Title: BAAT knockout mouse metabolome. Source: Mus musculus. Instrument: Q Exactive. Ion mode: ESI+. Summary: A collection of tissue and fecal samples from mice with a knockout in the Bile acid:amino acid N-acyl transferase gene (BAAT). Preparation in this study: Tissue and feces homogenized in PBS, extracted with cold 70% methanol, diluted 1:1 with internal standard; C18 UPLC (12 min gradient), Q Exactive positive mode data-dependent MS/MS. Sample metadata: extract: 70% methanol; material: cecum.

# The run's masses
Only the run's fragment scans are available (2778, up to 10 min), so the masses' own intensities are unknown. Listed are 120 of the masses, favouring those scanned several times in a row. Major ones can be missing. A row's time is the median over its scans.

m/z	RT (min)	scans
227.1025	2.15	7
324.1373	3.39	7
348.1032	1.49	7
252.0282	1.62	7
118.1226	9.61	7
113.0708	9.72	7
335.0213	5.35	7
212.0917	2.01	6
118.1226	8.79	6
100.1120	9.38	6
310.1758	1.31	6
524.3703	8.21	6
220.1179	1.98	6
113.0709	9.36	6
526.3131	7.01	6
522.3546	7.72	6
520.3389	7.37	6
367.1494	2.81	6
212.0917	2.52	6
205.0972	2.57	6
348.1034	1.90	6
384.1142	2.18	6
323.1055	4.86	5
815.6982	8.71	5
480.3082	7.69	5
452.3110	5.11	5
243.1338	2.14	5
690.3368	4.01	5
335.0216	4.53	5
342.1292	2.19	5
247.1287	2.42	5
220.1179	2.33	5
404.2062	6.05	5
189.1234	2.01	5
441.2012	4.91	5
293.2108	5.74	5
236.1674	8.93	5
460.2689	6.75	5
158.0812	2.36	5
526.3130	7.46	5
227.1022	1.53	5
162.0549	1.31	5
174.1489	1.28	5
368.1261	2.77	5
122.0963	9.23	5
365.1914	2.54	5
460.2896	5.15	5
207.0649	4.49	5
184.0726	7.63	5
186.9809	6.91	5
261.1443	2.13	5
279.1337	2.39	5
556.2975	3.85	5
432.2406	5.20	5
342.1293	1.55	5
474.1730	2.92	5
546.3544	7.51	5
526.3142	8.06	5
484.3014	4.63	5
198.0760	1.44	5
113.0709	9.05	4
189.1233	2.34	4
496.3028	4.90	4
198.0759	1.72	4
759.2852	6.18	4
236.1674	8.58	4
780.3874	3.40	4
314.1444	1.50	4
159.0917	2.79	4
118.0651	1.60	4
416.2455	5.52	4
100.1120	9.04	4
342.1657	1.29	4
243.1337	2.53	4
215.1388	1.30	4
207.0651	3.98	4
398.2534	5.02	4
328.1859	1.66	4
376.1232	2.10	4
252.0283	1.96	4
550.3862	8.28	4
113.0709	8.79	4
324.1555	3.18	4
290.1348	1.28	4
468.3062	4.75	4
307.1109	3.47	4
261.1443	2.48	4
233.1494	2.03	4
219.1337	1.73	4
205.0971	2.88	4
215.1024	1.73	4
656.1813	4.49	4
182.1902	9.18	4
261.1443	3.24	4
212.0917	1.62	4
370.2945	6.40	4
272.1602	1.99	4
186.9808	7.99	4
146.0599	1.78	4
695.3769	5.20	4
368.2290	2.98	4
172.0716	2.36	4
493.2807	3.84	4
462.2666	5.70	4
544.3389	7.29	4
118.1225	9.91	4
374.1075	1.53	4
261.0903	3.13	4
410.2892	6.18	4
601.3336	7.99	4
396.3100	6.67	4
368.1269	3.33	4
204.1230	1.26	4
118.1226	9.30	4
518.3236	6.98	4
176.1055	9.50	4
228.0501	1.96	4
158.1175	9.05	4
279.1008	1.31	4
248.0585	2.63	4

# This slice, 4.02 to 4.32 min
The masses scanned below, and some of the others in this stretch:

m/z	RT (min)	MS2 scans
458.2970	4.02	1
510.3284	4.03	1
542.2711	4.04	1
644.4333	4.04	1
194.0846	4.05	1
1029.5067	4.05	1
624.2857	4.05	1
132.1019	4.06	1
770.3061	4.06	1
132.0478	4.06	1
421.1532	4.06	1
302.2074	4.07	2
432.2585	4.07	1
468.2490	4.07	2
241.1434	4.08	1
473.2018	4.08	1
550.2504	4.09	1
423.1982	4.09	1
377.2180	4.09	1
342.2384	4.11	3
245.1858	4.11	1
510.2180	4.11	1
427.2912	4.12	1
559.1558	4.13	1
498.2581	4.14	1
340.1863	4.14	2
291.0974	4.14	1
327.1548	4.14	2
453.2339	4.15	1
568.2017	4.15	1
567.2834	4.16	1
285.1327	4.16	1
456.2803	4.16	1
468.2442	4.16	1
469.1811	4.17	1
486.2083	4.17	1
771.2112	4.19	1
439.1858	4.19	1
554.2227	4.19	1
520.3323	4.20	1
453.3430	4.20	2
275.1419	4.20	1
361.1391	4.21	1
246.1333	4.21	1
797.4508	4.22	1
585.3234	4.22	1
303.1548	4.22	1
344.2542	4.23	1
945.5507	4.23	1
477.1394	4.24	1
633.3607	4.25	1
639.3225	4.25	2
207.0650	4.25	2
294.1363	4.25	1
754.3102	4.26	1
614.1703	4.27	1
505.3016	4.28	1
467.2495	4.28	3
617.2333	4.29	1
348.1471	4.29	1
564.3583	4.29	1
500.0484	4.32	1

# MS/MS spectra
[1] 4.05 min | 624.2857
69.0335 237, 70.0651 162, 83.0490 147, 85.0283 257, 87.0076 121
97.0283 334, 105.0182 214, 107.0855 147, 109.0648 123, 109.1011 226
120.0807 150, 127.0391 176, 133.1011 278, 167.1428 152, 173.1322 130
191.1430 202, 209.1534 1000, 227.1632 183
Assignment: The ion is C27H46NO15+.
Peaks:
- m/z 227.1632 C13H23O3+
- m/z 209.1534 C13H21O2+
- m/z 191.1430 C13H19O+
- m/z 173.1322 C13H17+
- m/z 167.1428 C11H19O+
- m/z 133.1011 C10H13+
- m/z 127.0391 C6H7O3+
- m/z 109.1011 C8H13+
- m/z 109.0648 C7H9O+
- m/z 107.0855 C8H11+
- m/z 105.0182 C3H5O4+
- m/z 97.0283 C5H5O2+
- m/z 87.0076 C3H3O3+
- m/z 85.0283 C4H5O2+
- m/z 83.0490 C5H7O+
- m/z 69.0335 C4H5O+

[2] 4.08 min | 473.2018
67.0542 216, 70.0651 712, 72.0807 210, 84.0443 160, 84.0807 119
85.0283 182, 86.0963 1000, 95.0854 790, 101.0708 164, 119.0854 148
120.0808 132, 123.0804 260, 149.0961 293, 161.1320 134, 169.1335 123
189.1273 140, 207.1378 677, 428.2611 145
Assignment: Neutral losses: C12H20O10 to 149.0961. By mass alone: 169.1335 C9H17N2O+, 161.1320 C12H17+, 149.0961 C10H13O+, 123.0804 C8H11O+, 120.0808 C8H10N+, 119.0854 C9H11+, 101.0708 C4H9N2O+, 95.0854 C7H11+, 86.0963 C5H12N+, 85.0283 C4H5O2+, 84.0807 C5H10N+, 84.0443 C4H6NO+, 72.0807 C4H10N+, 70.0651 C4H8N+, 67.0542 C5H7+. Often a marker: 86.0963 (leucine or isoleucine immonium), 84.0443 (glutamate or glutamine fragment), 70.0651 (proline immonium); isomers are possible.

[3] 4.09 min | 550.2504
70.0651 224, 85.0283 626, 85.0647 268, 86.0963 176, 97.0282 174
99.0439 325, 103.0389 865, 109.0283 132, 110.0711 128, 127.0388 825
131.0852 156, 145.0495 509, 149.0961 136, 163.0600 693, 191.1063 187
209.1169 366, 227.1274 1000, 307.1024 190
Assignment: The ion is C24H40NO13+. Class: Saccharolipids.
Peaks:
- m/z 307.1024 C12H19O9+
- m/z 227.1274 C12H19O4+
- m/z 209.1169 C12H17O3+
- m/z 191.1063 C12H15O2+
- m/z 163.0600 C6H11O5+
- m/z 149.0961 C10H13O+
- m/z 145.0495 C6H9O4+
- m/z 131.0852 C10H11+
- m/z 127.0388 C6H7O3+
- m/z 109.0283 C6H5O2+
- m/z 103.0389 C4H7O3+
- m/z 99.0439 C5H7O2+
- m/z 97.0282 C5H5O2+
- m/z 85.0647 C5H9O+
- m/z 85.0283 C4H5O2+

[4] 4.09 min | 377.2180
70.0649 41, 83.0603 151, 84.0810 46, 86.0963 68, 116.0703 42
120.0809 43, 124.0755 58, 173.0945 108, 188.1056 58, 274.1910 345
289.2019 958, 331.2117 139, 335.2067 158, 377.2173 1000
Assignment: Ion formula probably C19H29N4O4+.
Peaks:
- m/z 377.2173 C19H29N4O4+ (precursor)
- m/z 335.2067 C17H27N4O3+ (loss of C2H2O)
- m/z 331.2117 C18H27N4O2+ (loss of CH2O2)
- m/z 289.2019 C16H25N4O+ (loss of C3H4O3)
- m/z 274.1910 C16H24N3O+ (loss of C3H5NO3)
- m/z 173.0945 C10H11N3+•
- m/z 124.0755 C7H10NO+
- m/z 120.0809 C8H10N+
- m/z 116.0703 C5H10NO2+
- m/z 86.0963 C5H12N+
- m/z 84.0810 C5H10N+
- m/z 83.0603 C4H7N2+
- m/z 70.0649 C4H8N+

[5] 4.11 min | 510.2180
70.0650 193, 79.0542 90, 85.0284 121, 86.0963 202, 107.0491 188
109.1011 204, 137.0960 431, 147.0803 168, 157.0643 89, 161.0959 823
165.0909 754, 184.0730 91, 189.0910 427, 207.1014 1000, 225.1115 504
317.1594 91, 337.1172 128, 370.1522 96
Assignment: The ion is C21H36NO13+.
Peaks:
- m/z 317.1594 C15H25O7+ (loss of C6H11NO6)
- m/z 225.1115 C12H17O4+
- m/z 207.1014 C12H15O3+
- m/z 189.0910 C12H13O2+
- m/z 165.0909 C10H13O2+
- m/z 161.0959 C11H13O+
- m/z 157.0643 C11H9O+
- m/z 147.0803 C10H11O+
- m/z 137.0960 C9H13O+
- m/z 109.1011 C8H13+
- m/z 107.0491 C7H7O+
- m/z 85.0284 C4H5O2+
- m/z 79.0542 C6H7+

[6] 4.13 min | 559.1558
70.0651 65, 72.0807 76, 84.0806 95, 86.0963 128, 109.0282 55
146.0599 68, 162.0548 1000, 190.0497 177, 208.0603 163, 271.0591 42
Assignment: Candidate ion formulas, none certain: C18H33N4O12P2+ 0.19; C26H27N2O12+ 0.09. By mass alone: 109.0282 C6H5O2+, 86.0963 C5H12N+, 84.0806 C5H10N+, 72.0807 C4H10N+, 70.0651 C4H8N+.

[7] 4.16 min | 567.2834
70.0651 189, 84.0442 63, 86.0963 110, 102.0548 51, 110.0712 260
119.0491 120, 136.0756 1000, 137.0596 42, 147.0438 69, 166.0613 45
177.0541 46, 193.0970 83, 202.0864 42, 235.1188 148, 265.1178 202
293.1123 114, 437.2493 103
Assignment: Candidate ion formulas, none certain: C27H43N4O7S+ 0.31. By mass alone: 136.0756 C8H10NO+, 110.0712 C5H8N3+, 102.0548 C4H8NO2+, 86.0963 C5H12N+, 84.0442 C4H6NO+, 70.0651 C4H8N+. Often a marker: 136.0756 (tyrosine immonium), 110.0712 (histidine immonium), 70.0651 (proline immonium); isomers are possible.

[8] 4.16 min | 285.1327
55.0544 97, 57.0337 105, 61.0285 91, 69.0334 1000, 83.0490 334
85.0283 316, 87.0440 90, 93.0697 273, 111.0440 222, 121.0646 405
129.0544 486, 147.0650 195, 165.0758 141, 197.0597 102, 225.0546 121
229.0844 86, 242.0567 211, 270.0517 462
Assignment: C14H21O6+; most likely C14H20O6 as [M+H]+. No structure assigned.
Peaks:
- m/z 197.0597 C13H9O2+
- m/z 165.0758 C6H13O5+ (loss of C8H8O)
- m/z 147.0650 C6H11O4+ (loss of C8H10O2)
- m/z 129.0544 C6H9O3+ (loss of C8H12O3)
- m/z 121.0646 C8H9O+ (loss of C6H12O5)
- m/z 111.0440 C6H7O2+ (loss of C8H14O4)
- m/z 93.0697 C7H9+ (loss of C7H12O6)
- m/z 87.0440 C4H7O2+ (loss of C10H14O4)
- m/z 85.0283 C4H5O2+
- m/z 83.0490 C5H7O+
- m/z 69.0334 C4H5O+
- m/z 61.0285 C2H5O2+
- m/z 57.0337 C3H5O+
- m/z 55.0544 C4H7+

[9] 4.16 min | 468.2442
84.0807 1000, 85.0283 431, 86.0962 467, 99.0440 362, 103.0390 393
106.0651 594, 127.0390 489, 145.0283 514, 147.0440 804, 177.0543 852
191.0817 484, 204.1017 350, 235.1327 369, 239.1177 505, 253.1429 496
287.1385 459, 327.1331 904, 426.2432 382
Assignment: By mass alone: 127.0390 C6H7O3+, 106.0651 C7H8N+, 103.0390 C4H7O3+, 99.0440 C5H7O2+, 86.0962 C5H12N+, 85.0283 C4H5O2+, 84.0807 C5H10N+. Often a marker: 86.0962 (leucine or isoleucine immonium), 84.0807 (lysine or pipecolate immonium); isomers are possible.

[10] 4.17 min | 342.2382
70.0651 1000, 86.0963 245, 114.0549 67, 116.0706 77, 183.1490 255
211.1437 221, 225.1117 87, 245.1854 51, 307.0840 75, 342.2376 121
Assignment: C17H32N3O4+; most likely C17H31N3O4 as [M+H]+. No structure assigned. Class: Carboxylic acids and derivatives.
Peaks:
- m/z 342.2376 C17H32N3O4+ (precursor)
- m/z 245.1854 C12H25N2O3+ (loss of C5H7NO)
- m/z 225.1117 C12H17O4+ (loss of C5H15N3)
- m/z 211.1437 C11H19N2O2+ (loss of C6H13NO2)
- m/z 183.1490 C10H19N2O+ (loss of C7H13NO3)
- m/z 116.0706 C5H10NO2+
- m/z 114.0549 C5H8NO2+
- m/z 86.0963 C5H12N+
- m/z 70.0651 C4H8N+
Structure candidates for C17H31N3O4 [M+H]+, most likely first:
- diprotin A, CCC(C)C(N)C(=O)N1CCCC1C(=O)NC(C(=O)O)C(C)CC: 0.27
- Leu-Pro-Ile, CCC(C)C(NC(=O)C1CCCN1C(=O)C(N)CC(C)C)C(=O)O: 0.08
- something else: 0.65

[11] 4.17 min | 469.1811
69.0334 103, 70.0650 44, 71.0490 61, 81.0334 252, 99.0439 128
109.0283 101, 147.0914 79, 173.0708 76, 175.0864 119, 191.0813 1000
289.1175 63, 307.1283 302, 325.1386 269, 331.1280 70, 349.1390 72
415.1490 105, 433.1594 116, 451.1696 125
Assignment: C21H29N2O10+; most likely C21H28N2O10 as [M+H]+. No structure assigned.
Peaks:
- m/z 451.1696 C21H27N2O9+ (loss of H2O)
- m/z 433.1594 C21H25N2O8+ (loss of 2 H2O)
- m/z 415.1490 C21H23N2O7+ (loss of 3 H2O)
- m/z 349.1390 C17H21N2O6+ (loss of C4H8O4)
- m/z 331.1280 C17H19N2O5+ (loss of C4H10O5)
- m/z 325.1386 C15H21N2O6+ (loss of C6H8O4)
- m/z 307.1283 C15H19N2O5+ (loss of C6H10O5)
- m/z 289.1175 C15H17N2O4+ (loss of C6H12O6)
- m/z 191.0813 C10H11N2O2+
- m/z 175.0864 C10H11N2O+
- m/z 173.0708 C10H9N2O+
- m/z 147.0914 C9H11N2+
- m/z 109.0283 C6H5O2+
- m/z 99.0439 C5H7O2+
- m/z 81.0334 C5H5O+
- m/z 71.0490 C4H7O+
- m/z 70.0650 C4H8N+
- m/z 69.0334 C4H5O+

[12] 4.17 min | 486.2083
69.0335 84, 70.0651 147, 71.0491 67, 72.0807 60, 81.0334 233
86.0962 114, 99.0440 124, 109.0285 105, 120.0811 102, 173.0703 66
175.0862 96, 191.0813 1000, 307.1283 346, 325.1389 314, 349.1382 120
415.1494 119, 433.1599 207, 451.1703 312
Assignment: Elutes with scan 11, and the two masses fit one molecule, C21H28N2O10, as [M+H]+ there and [M+NH4]+ here. The ion is then C21H32N3O10+.
Peaks:
- m/z 451.1703 C21H27N2O9+ (loss of H2O + NH3)
- m/z 433.1599 C21H25N2O8+ (loss of 2 H2O + NH3)
- m/z 415.1494 C21H23N2O7+
- m/z 349.1382 C17H21N2O6+ (loss of C4H11NO4)
- m/z 325.1389 C15H21N2O6+ (loss of C6H11NO4)
- m/z 307.1283 C15H19N2O5+ (loss of C6H13NO5)
- m/z 191.0813 C10H11N2O2+
- m/z 175.0862 C10H11N2O+
- m/z 173.0703 C10H9N2O+
- m/z 120.0811 C8H10N+
- m/z 109.0285 C6H5O2+
- m/z 99.0440 C5H7O2+
- m/z 86.0962 C5H12N+
- m/z 81.0334 C5H5O+
- m/z 72.0807 C4H10N+
- m/z 71.0491 C4H7O+
- m/z 70.0651 C4H8N+
- m/z 69.0335 C4H5O+

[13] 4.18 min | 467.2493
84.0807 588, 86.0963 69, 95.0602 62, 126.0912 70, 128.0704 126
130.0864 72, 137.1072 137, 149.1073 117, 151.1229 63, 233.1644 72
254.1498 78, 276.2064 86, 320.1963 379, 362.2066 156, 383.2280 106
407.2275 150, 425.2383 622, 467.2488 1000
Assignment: Ion formula probably C22H35N4O7+. A better scan would help confirm this.
Peaks:
- m/z 467.2488 C22H35N4O7+ (precursor)
- m/z 425.2383 C20H33N4O6+ (loss of C2H2O)
- m/z 407.2275 C20H31N4O5+ (loss of C2H4O2)
- m/z 383.2280 C18H31N4O5+ (loss of C4H4O2)
- m/z 362.2066 C19H28N3O4+ (loss of C3H7NO3)
- m/z 320.1963 C17H26N3O3+ (loss of C5H9NO4)
- m/z 276.2064 C16H26N3O+ (loss of C6H9NO6)
- m/z 254.1498 C12H20N3O3+
- m/z 233.1644 C14H21N2O+
- m/z 151.1229 C9H15N2+
- m/z 149.1073 C9H13N2+
- m/z 137.1072 C8H13N2+
- m/z 130.0864 C6H12NO2+
- m/z 128.0704 C6H10NO2+
- m/z 126.0912 C7H12NO+
- m/z 95.0602 C5H7N2+
- m/z 86.0963 C5H12N+
- m/z 84.0807 C5H10N+

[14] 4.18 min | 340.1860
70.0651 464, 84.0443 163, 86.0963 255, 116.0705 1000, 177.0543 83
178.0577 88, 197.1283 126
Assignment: Tentatively CCC(C)C(NC(=O)C1CCC(=O)N1)C(=O)N1CCCC1C(=O)O or a related isomer (C16H25N3O5, [M+H]+).
Peaks:
- m/z 197.1283 C10H17N2O2+ (loss of C6H9NO3)
- m/z 177.0543 C10H9O3+ (loss of C6H17N3O2)
- m/z 116.0705 C5H10NO2+
- m/z 86.0963 C5H12N+
- m/z 84.0443 C4H6NO+
- m/z 70.0651 C4H8N+

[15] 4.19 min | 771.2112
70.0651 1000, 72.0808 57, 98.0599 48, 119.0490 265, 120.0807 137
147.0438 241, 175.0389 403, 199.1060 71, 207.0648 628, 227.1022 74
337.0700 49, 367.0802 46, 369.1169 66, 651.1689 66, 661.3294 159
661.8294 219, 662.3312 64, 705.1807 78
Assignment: By mass alone: 120.0807 C8H10N+, 72.0808 C4H10N+, 70.0651 C4H8N+. Often a marker: 70.0651 (proline immonium); isomers are possible.

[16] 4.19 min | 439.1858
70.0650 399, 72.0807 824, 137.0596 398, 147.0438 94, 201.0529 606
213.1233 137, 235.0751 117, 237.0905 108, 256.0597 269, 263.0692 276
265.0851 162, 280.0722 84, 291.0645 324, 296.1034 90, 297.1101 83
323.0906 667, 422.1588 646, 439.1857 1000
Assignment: C24H27N2O6+; most likely C24H26N2O6 as [M+H]+. No structure assigned. A better scan would help confirm this.
Peaks:
- m/z 439.1857 C24H27N2O6+ (precursor)
- m/z 422.1588 C24H24NO6+ (loss of NH3)
- m/z 323.0906 C19H15O5+ (loss of C5H12N2O)
- m/z 296.1034 C18H16O4+•
- m/z 291.0645 C18H11O4+ (loss of C6H16N2O2)
- m/z 280.0722 C17H12O4+•
- m/z 265.0851 C17H13O3+ (loss of C7H14N2O3)
- m/z 263.0692 C17H11O3+ (loss of C7H16N2O3)
- m/z 256.0597 C14H10NO4+ (loss of C10H17NO2)
- m/z 237.0905 C16H13O2+
- m/z 235.0751 C16H11O2+
- m/z 213.1233 C10H17N2O3+
- m/z 147.0438 C9H7O2+
- m/z 137.0596 C8H9O2+
- m/z 72.0807 C4H10N+
- m/z 70.0650 C4H8N+

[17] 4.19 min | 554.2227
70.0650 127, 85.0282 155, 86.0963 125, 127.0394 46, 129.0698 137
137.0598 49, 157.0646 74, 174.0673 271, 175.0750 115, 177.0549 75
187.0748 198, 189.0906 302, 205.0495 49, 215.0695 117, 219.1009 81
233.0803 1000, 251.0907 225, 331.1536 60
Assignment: C26H36NO12+; most likely C26H32O12 as [M+NH4]+. No structure assigned. Class: Lignan glycosides.
Peaks:
- m/z 331.1536 C19H23O5+
- m/z 251.0907 C13H15O5+
- m/z 233.0803 C13H13O4+
- m/z 219.1009 C13H15O3+
- m/z 215.0695 C13H11O3+
- m/z 205.0495 C11H9O4+
- m/z 189.0906 C12H13O2+
- m/z 187.0748 C12H11O2+
- m/z 177.0549 C10H9O3+
- m/z 175.0750 C11H11O2+
- m/z 174.0673 C11H10O2+•
- m/z 157.0646 C11H9O+
- m/z 137.0598 C8H9O2+
- m/z 129.0698 C10H9+
- m/z 127.0394 C6H7O3+
- m/z 85.0282 C4H5O2+

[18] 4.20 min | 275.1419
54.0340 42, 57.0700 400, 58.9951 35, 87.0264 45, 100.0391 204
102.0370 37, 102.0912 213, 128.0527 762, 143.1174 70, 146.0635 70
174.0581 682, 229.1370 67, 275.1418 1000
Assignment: Ion formula probably C12H23N2O3S+.
Peaks:
- m/z 275.1418 C12H23N2O3S+ (precursor)
- m/z 229.1370 C11H21N2OS+ (loss of CH2O2)
- m/z 174.0581 C7H12NO2S+ (loss of C5H11NO)
- m/z 146.0635 C6H12NOS+ (loss of C6H11NO2)
- m/z 143.1174 C7H15N2O+ (loss of C5H8O2S)
- m/z 128.0527 C6H10NS+ (loss of C6H13NO3)
- m/z 102.0912 C5H12NO+ (loss of C7H11NO2S)
- m/z 102.0370 C4H8NS+ (loss of C8H15NO3)
- m/z 100.0391 C4H6NO2+ (loss of C8H17NOS)
- m/z 87.0264 C4H7S+ (loss of C8H16N2O3)
- m/z 58.9951 C2H3S+
- m/z 57.0700 C4H9+
- m/z 54.0340 C3H4N+

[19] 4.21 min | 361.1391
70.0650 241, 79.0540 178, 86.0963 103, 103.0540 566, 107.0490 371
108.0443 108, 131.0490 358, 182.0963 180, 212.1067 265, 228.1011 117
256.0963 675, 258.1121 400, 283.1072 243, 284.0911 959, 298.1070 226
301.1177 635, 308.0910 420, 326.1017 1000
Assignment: Ion formula probably C18H21N2O6+. A better scan would help confirm this.
Peaks:
- m/z 326.1017 C18H16NO5+ (loss of H2O + NH3)
- m/z 308.0910 C18H14NO4+ (loss of 2 H2O + NH3)
- m/z 301.1177 C16H17N2O4+ (loss of C2H4O2)
- m/z 298.1070 C17H16NO4+ (loss of CH5NO2)
- m/z 284.0911 C16H14NO4+ (loss of C2H7NO2)
- m/z 283.1072 C16H15N2O3+ (loss of C2H6O3)
- m/z 258.1121 C15H16NO3+ (loss of C3H5NO3)
- m/z 256.0963 C15H14NO3+ (loss of C3H7NO3)
- m/z 228.1011 C14H14NO2+ (loss of C4H7NO4)
- m/z 212.1067 C14H14NO+ (loss of C4H7NO5)
- m/z 182.0963 C13H12N+ (loss of C5H9NO6)
- m/z 131.0490 C9H7O+
- m/z 108.0443 C6H6NO+
- m/z 107.0490 C7H7O+
- m/z 103.0540 C8H7+
- m/z 86.0963 C5H12N+
- m/z 79.0540 C6H7+
- m/z 70.0650 C4H8N+

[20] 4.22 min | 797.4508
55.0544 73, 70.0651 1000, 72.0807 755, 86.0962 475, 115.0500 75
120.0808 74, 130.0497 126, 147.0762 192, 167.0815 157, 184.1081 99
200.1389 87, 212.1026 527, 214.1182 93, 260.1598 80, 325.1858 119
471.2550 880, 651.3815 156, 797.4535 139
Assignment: C35H61N10O11+; most likely C35H60N10O11 as [M+H]+. No structure assigned.
Peaks:
- m/z 797.4535 C35H61N10O11+ (precursor)
- m/z 651.3815 C30H51N8O8+ (loss of C5H10N2O3)
- m/z 260.1598 C11H22N3O4+
- m/z 214.1182 C9H16N3O3+
- m/z 212.1026 C9H14N3O3+
- m/z 200.1389 C9H18N3O2+
- m/z 184.1081 C8H14N3O2+
- m/z 167.0815 C8H11N2O2+
- m/z 147.0762 C5H11N2O3+
- m/z 130.0497 C5H8NO3+
- m/z 120.0808 C8H10N+
- m/z 115.0500 C4H7N2O2+
- m/z 86.0962 C5H12N+
- m/z 72.0807 C4H10N+
- m/z 70.0651 C4H8N+
- m/z 55.0544 C4H7+

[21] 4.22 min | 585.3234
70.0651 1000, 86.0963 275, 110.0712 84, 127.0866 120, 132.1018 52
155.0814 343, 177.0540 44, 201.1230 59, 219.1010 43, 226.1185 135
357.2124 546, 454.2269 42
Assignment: C26H45N6O9+; most likely C26H44N6O9 as [M+H]+. No structure assigned. Class: Polypeptides.
Peaks:
- m/z 226.1185 C10H16N3O3+
- m/z 219.1010 C13H15O3+
- m/z 201.1230 C9H17N2O3+
- m/z 177.0540 C10H9O3+
- m/z 155.0814 C7H11N2O2+
- m/z 132.1018 C6H14NO2+
- m/z 127.0866 C6H11N2O+
- m/z 110.0712 C5H8N3+
- m/z 86.0963 C5H12N+
- m/z 70.0651 C4H8N+

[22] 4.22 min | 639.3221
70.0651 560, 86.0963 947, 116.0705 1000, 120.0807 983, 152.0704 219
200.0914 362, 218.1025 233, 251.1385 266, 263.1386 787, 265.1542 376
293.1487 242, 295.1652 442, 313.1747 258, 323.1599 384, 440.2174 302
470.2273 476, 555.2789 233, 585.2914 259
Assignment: C30H47N4O11+; most likely C30H46N4O11 as [M+H]+. No structure assigned. Class: Carboxylic acids and derivatives.
Peaks:
- m/z 585.2914 C30H41N4O8+ (loss of 3 H2O)
- m/z 440.2174 C26H32O6+•
- m/z 323.1599 C16H23N2O5+
- m/z 313.1747 C15H25N2O5+
- m/z 295.1652 C15H23N2O4+
- m/z 293.1487 C15H21N2O4+
- m/z 265.1542 C14H21N2O3+
- m/z 263.1386 C14H19N2O3+
- m/z 251.1385 C13H19N2O3+
- m/z 218.1025 C9H16NO5+
- m/z 200.0914 C9H14NO4+
- m/z 152.0704 C8H10NO2+
- m/z 120.0807 C8H10N+
- m/z 116.0705 C5H10NO2+
- m/z 86.0963 C5H12N+
- m/z 70.0651 C4H8N+
Structure candidates for C30H46N4O11 [M+H]+, most likely first:
- CCC(C)C(NC(=O)C(NCC(=O)C(O)C(O)C(O)CO)C(C)O)C(=O)NC(Cc1ccccc1)C(=O)N1CCCC1C(=O)O (in silico): 0.22
- something else: 0.78

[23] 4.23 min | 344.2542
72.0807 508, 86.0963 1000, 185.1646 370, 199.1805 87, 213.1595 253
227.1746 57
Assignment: C17H34N3O4+; most likely C17H33N3O4 as [M+H]+. No structure assigned. Class: Polypeptides.
Peaks:
- m/z 227.1746 C12H23N2O2+ (loss of C5H11NO2)
- m/z 213.1595 C11H21N2O2+ (loss of C6H13NO2)
- m/z 199.1805 C11H23N2O+ (loss of C6H11NO3)
- m/z 185.1646 C10H21N2O+ (loss of C7H13NO3)
- m/z 86.0963 C5H12N+
- m/z 72.0807 C4H10N+
Structure candidates for C17H33N3O4 [M+H]+, most likely first:
- Val-Ile-Ile, CCC(C)C(NC(=O)C(NC(=O)C(N)C(C)C)C(C)CC)C(=O)O: 0.06
- Val-Ile-Leu, CCC(C)C(NC(=O)C(N)C(C)C)C(=O)NC(CC(C)C)C(=O)O: 0.04
- Val-Leu-Ile, CCC(C)C(NC(=O)C(CC(C)C)NC(=O)C(N)C(C)C)C(=O)O: 0.03
- something else: 0.87

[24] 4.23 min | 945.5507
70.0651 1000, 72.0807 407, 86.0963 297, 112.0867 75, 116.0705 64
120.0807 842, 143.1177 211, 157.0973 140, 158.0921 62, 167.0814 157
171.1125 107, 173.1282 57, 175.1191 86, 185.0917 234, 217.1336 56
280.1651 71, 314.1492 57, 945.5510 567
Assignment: Ion formula probably C44H73N12O11+. Class: Polypeptides.
Peaks:
- m/z 945.5510 C44H73N12O11+ (precursor)
- m/z 314.1492 C17H20N3O3+
- m/z 280.1651 C14H22N3O3+
- m/z 217.1336 C13H17N2O+
- m/z 185.0917 C8H13N2O3+
- m/z 175.1191 C6H15N4O2+
- m/z 173.1282 C8H17N2O2+
- m/z 171.1125 C8H15N2O2+
- m/z 167.0814 C8H11N2O2+
- m/z 158.0921 C6H12N3O2+
- m/z 157.0973 C7H13N2O2+
- m/z 143.1177 C7H15N2O+
- m/z 120.0807 C8H10N+
- m/z 116.0705 C5H10NO2+
- m/z 112.0867 C5H10N3+
- m/z 86.0963 C5H12N+
- m/z 72.0807 C4H10N+
- m/z 70.0651 C4H8N+

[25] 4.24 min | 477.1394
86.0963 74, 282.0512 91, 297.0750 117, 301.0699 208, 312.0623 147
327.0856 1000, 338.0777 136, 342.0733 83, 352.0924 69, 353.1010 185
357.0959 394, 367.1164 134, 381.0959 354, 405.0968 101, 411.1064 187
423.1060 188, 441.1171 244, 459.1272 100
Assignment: Level 3: related to the [M+H]+ ion of Isoscoparin, COc1cc(-c2cc(=O)c3c(O)c(C4OC(CO)C(O)C(O)C4O)c(O)cc3o2)ccc1O, with +CH2 (+14.0157 Da). So [M+H]+ of C23H24O11. Likely change: one more CH2 (methylated form or homolog). The link is tentative.
Peaks:
- m/z 459.1272 C23H23O10+ (loss of H2O)
- m/z 441.1171 C23H21O9+ (loss of 2 H2O)
- m/z 423.1060 C23H19O8+ (loss of 3 H2O)
- m/z 411.1064 C22H19O8+
- m/z 405.0968 C23H17O7+
- m/z 381.0959 C21H17O7+
- m/z 367.1164 C21H19O6+ (loss of C2H6O5)
- m/z 357.0959 C19H17O7+ (loss of C4H8O4)
- m/z 353.1010 C20H17O6+ (loss of C3H8O5)
- m/z 338.0777 C19H14O6+•
- m/z 327.0856 C18H15O6+ (loss of C5H10O5)
- m/z 312.0623 C17H12O6+•
- m/z 301.0699 C16H13O6+ (loss of C7H12O5)
- m/z 297.0750 C17H13O5+ (loss of C6H12O6)

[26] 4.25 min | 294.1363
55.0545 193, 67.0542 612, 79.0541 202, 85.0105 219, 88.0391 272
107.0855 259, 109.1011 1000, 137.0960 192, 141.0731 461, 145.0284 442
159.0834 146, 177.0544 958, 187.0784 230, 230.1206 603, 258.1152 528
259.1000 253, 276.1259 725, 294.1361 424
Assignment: C12H24NO5S+; most likely C12H23NO5S as [M+H]+. No structure assigned. Class: Carboxylic acids and derivatives.
Peaks:
- m/z 294.1361 C12H24NO5S+ (precursor)
- m/z 276.1259 C12H22NO4S+ (loss of H2O)
- m/z 259.1000 C12H19O4S+ (loss of H2O + NH3)
- m/z 258.1152 C12H20NO3S+ (loss of 2 H2O)
- m/z 230.1206 C11H20NO2S+ (loss of CH2O2 + H2O)
- m/z 187.0784 C9H15O2S+ (loss of C3H9NO3)
- m/z 159.0834 C8H15OS+ (loss of C4H9NO4)
- m/z 145.0284 C9H5O2+
- m/z 141.0731 C8H13S+ (loss of C4H11NO5)
- m/z 137.0960 C9H13O+
- m/z 109.1011 C8H13+ (loss of C4H11NO5S)
- m/z 107.0855 C8H11+
- m/z 88.0391 C3H6NO2+
- m/z 85.0105 C4H5S+
- m/z 79.0541 C6H7+
- m/z 67.0542 C5H7+
- m/z 55.0545 C4H7+

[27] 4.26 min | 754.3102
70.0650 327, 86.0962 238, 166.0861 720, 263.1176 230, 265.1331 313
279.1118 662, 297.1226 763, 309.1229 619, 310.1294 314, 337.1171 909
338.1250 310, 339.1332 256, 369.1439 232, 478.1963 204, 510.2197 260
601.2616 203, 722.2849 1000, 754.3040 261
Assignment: Neutral losses: CH4O to 722.2849. By mass alone: 86.0962 C5H12N+, 70.0650 C4H8N+. Often a marker: 86.0962 (leucine or isoleucine immonium), 70.0650 (proline immonium); isomers are possible.

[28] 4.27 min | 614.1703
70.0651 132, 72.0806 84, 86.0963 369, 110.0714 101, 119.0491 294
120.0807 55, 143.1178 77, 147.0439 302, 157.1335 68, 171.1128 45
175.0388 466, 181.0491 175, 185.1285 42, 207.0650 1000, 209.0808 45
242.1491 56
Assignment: The ion is C26H32NO16+.
Peaks:
- m/z 209.0808 C11H13O4+
- m/z 207.0650 C11H11O4+
- m/z 181.0491 C9H9O4+
- m/z 175.0388 C10H7O3+
- m/z 147.0439 C9H7O2+
- m/z 119.0491 C8H7O+

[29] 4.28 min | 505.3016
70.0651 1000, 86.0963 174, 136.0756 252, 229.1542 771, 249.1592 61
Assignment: Tentatively CCC(C)C(NC(=O)C1CCCN1C(=O)C(NC(=O)C(N)Cc1ccc(O)cc1)C(C)CC)C(=O)O or a related isomer (C26H40N4O6, [M+H]+).
Peaks:
- m/z 249.1592 C14H21N2O2+
- m/z 229.1542 C11H21N2O3+
- m/z 136.0756 C8H10NO+
- m/z 86.0963 C5H12N+
- m/z 70.0651 C4H8N+

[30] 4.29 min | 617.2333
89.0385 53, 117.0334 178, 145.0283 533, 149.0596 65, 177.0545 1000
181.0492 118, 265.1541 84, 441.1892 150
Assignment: C30H37N2O12+; most likely C30H36N2O12 as [M+H]+. No structure assigned.
Peaks:
- m/z 441.1892 C25H29O7+ (loss of C5H8N2O5)
- m/z 265.1541 C14H21N2O3+
- m/z 181.0492 C9H9O4+
- m/z 177.0545 C10H9O3+
- m/z 149.0596 C9H9O2+
- m/z 145.0283 C9H5O2+
- m/z 117.0334 C8H5O+
- m/z 89.0385 C7H5+
Structure candidates for C30H36N2O12 [M+H]+, most likely first:
- COc1cc(C=CC(=O)NCCCCNC(=O)C=Cc2ccc(OC3OC(C(=O)O)C(O)C(O)C3O)c(OC)c2)ccc1O (in silico): 0.15
- something else: 0.85

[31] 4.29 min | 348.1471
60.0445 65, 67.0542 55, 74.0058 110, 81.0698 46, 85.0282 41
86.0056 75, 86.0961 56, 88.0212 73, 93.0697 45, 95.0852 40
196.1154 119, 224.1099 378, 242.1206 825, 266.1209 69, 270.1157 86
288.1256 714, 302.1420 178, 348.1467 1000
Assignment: C15H26NO6S+; most likely C15H25NO6S as [M+H]+. No structure assigned. Class: Carboxylic acids and derivatives.
Peaks:
- m/z 348.1467 C15H26NO6S+ (precursor)
- m/z 302.1420 C14H24NO4S+ (loss of CH2O2)
- m/z 288.1256 C13H22NO4S+ (loss of C2H4O2)
- m/z 270.1157 C13H20NO3S+ (loss of C2H6O3)
- m/z 266.1209 C14H20NO2S+
- m/z 242.1206 C12H20NO2S+ (loss of C3H6O4)
- m/z 224.1099 C12H18NOS+ (loss of C3H8O5)
- m/z 196.1154 C11H18NS+ (loss of C4H8O6)
- m/z 95.0852 C7H11+
- m/z 93.0697 C7H9+
- m/z 88.0212 C3H6NS+
- m/z 86.0961 C5H12N+
- m/z 86.0056 C3H4NS+
- m/z 85.0282 C4H5O2+
- m/z 81.0698 C6H9+
- m/z 74.0058 C2H4NS+
- m/z 67.0542 C5H7+
- m/z 60.0445 C2H6NO+

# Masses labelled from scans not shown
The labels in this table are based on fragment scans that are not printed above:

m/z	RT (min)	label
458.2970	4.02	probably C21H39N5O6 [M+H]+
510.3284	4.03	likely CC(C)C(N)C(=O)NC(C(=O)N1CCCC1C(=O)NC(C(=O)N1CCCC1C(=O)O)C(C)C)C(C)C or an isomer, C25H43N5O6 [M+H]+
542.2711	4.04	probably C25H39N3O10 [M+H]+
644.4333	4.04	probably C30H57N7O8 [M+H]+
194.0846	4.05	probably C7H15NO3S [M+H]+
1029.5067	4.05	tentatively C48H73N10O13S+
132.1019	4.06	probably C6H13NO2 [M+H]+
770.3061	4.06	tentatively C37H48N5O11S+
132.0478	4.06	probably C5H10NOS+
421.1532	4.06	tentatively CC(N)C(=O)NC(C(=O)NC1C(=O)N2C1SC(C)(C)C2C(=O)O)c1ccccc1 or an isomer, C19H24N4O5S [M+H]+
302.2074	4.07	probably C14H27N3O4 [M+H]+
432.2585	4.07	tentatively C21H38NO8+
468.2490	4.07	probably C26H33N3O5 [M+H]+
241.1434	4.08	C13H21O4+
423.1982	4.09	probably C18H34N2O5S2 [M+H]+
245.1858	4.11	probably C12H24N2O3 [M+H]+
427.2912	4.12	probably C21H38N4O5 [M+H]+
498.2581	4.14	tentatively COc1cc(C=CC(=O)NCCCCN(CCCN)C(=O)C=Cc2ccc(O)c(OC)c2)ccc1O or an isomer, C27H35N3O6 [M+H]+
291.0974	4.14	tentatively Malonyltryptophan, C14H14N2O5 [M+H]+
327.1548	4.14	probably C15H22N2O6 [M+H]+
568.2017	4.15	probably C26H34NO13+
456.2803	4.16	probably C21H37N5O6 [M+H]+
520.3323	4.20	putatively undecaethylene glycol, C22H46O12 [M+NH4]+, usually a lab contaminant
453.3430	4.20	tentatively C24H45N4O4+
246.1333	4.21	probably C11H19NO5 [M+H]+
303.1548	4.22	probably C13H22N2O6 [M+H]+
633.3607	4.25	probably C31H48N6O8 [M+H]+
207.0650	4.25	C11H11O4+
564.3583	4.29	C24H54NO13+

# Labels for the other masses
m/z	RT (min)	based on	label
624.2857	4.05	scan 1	C27H46NO15+
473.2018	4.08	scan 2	unknown
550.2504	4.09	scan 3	C24H40NO13+
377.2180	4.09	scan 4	tentatively C19H29N4O4+
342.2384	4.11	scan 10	probably C17H31N3O4 [M+H]+
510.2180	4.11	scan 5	C21H36NO13+
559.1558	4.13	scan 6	unknown
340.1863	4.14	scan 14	tentatively CCC(C)C(NC(=O)C1CCC(=O)N1)C(=O)N1CCCC1C(=O)O or an isomer, C16H25N3O5 [M+H]+
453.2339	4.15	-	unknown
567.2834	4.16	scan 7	unknown
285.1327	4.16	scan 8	probably C14H20O6 [M+H]+
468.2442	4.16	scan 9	unknown
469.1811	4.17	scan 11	probably C21H28N2O10 [M+H]+
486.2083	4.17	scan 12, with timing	probably [M+NH4]+ of the molecule that gives 469.1811 (C21H28N2O10)
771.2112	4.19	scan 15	unknown
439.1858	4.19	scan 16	probably C24H26N2O6 [M+H]+
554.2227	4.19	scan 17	probably C26H32O12 [M+NH4]+
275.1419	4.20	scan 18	tentatively C12H23N2O3S+
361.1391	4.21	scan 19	tentatively C18H21N2O6+
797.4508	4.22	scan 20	probably C35H60N10O11 [M+H]+
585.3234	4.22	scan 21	probably C26H44N6O9 [M+H]+
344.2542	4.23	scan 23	probably C17H33N3O4 [M+H]+
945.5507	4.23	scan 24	tentatively C44H73N12O11+
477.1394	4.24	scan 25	probably C23H24O11 [M+H]+
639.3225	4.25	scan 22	probably C30H46N4O11 [M+H]+
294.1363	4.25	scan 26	probably C12H23NO5S [M+H]+
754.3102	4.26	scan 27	unknown
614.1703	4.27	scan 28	C26H32NO16+
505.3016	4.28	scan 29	tentatively CCC(C)C(NC(=O)C1CCCN1C(=O)C(NC(=O)C(N)Cc1ccc(O)cc1)C(C)CC)C(=O)O or an isomer, C26H40N4O6 [M+H]+
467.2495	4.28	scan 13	tentatively C22H35N4O7+
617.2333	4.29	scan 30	probably C30H36N2O12 [M+H]+
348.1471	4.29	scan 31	probably C15H25NO6S [M+H]+
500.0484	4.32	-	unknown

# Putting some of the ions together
- At 4.17 min, 2 masses probably come from one molecule, C21H28N2O10: 469.1811 [M+H]+ and 486.2083 [M+NH4]+.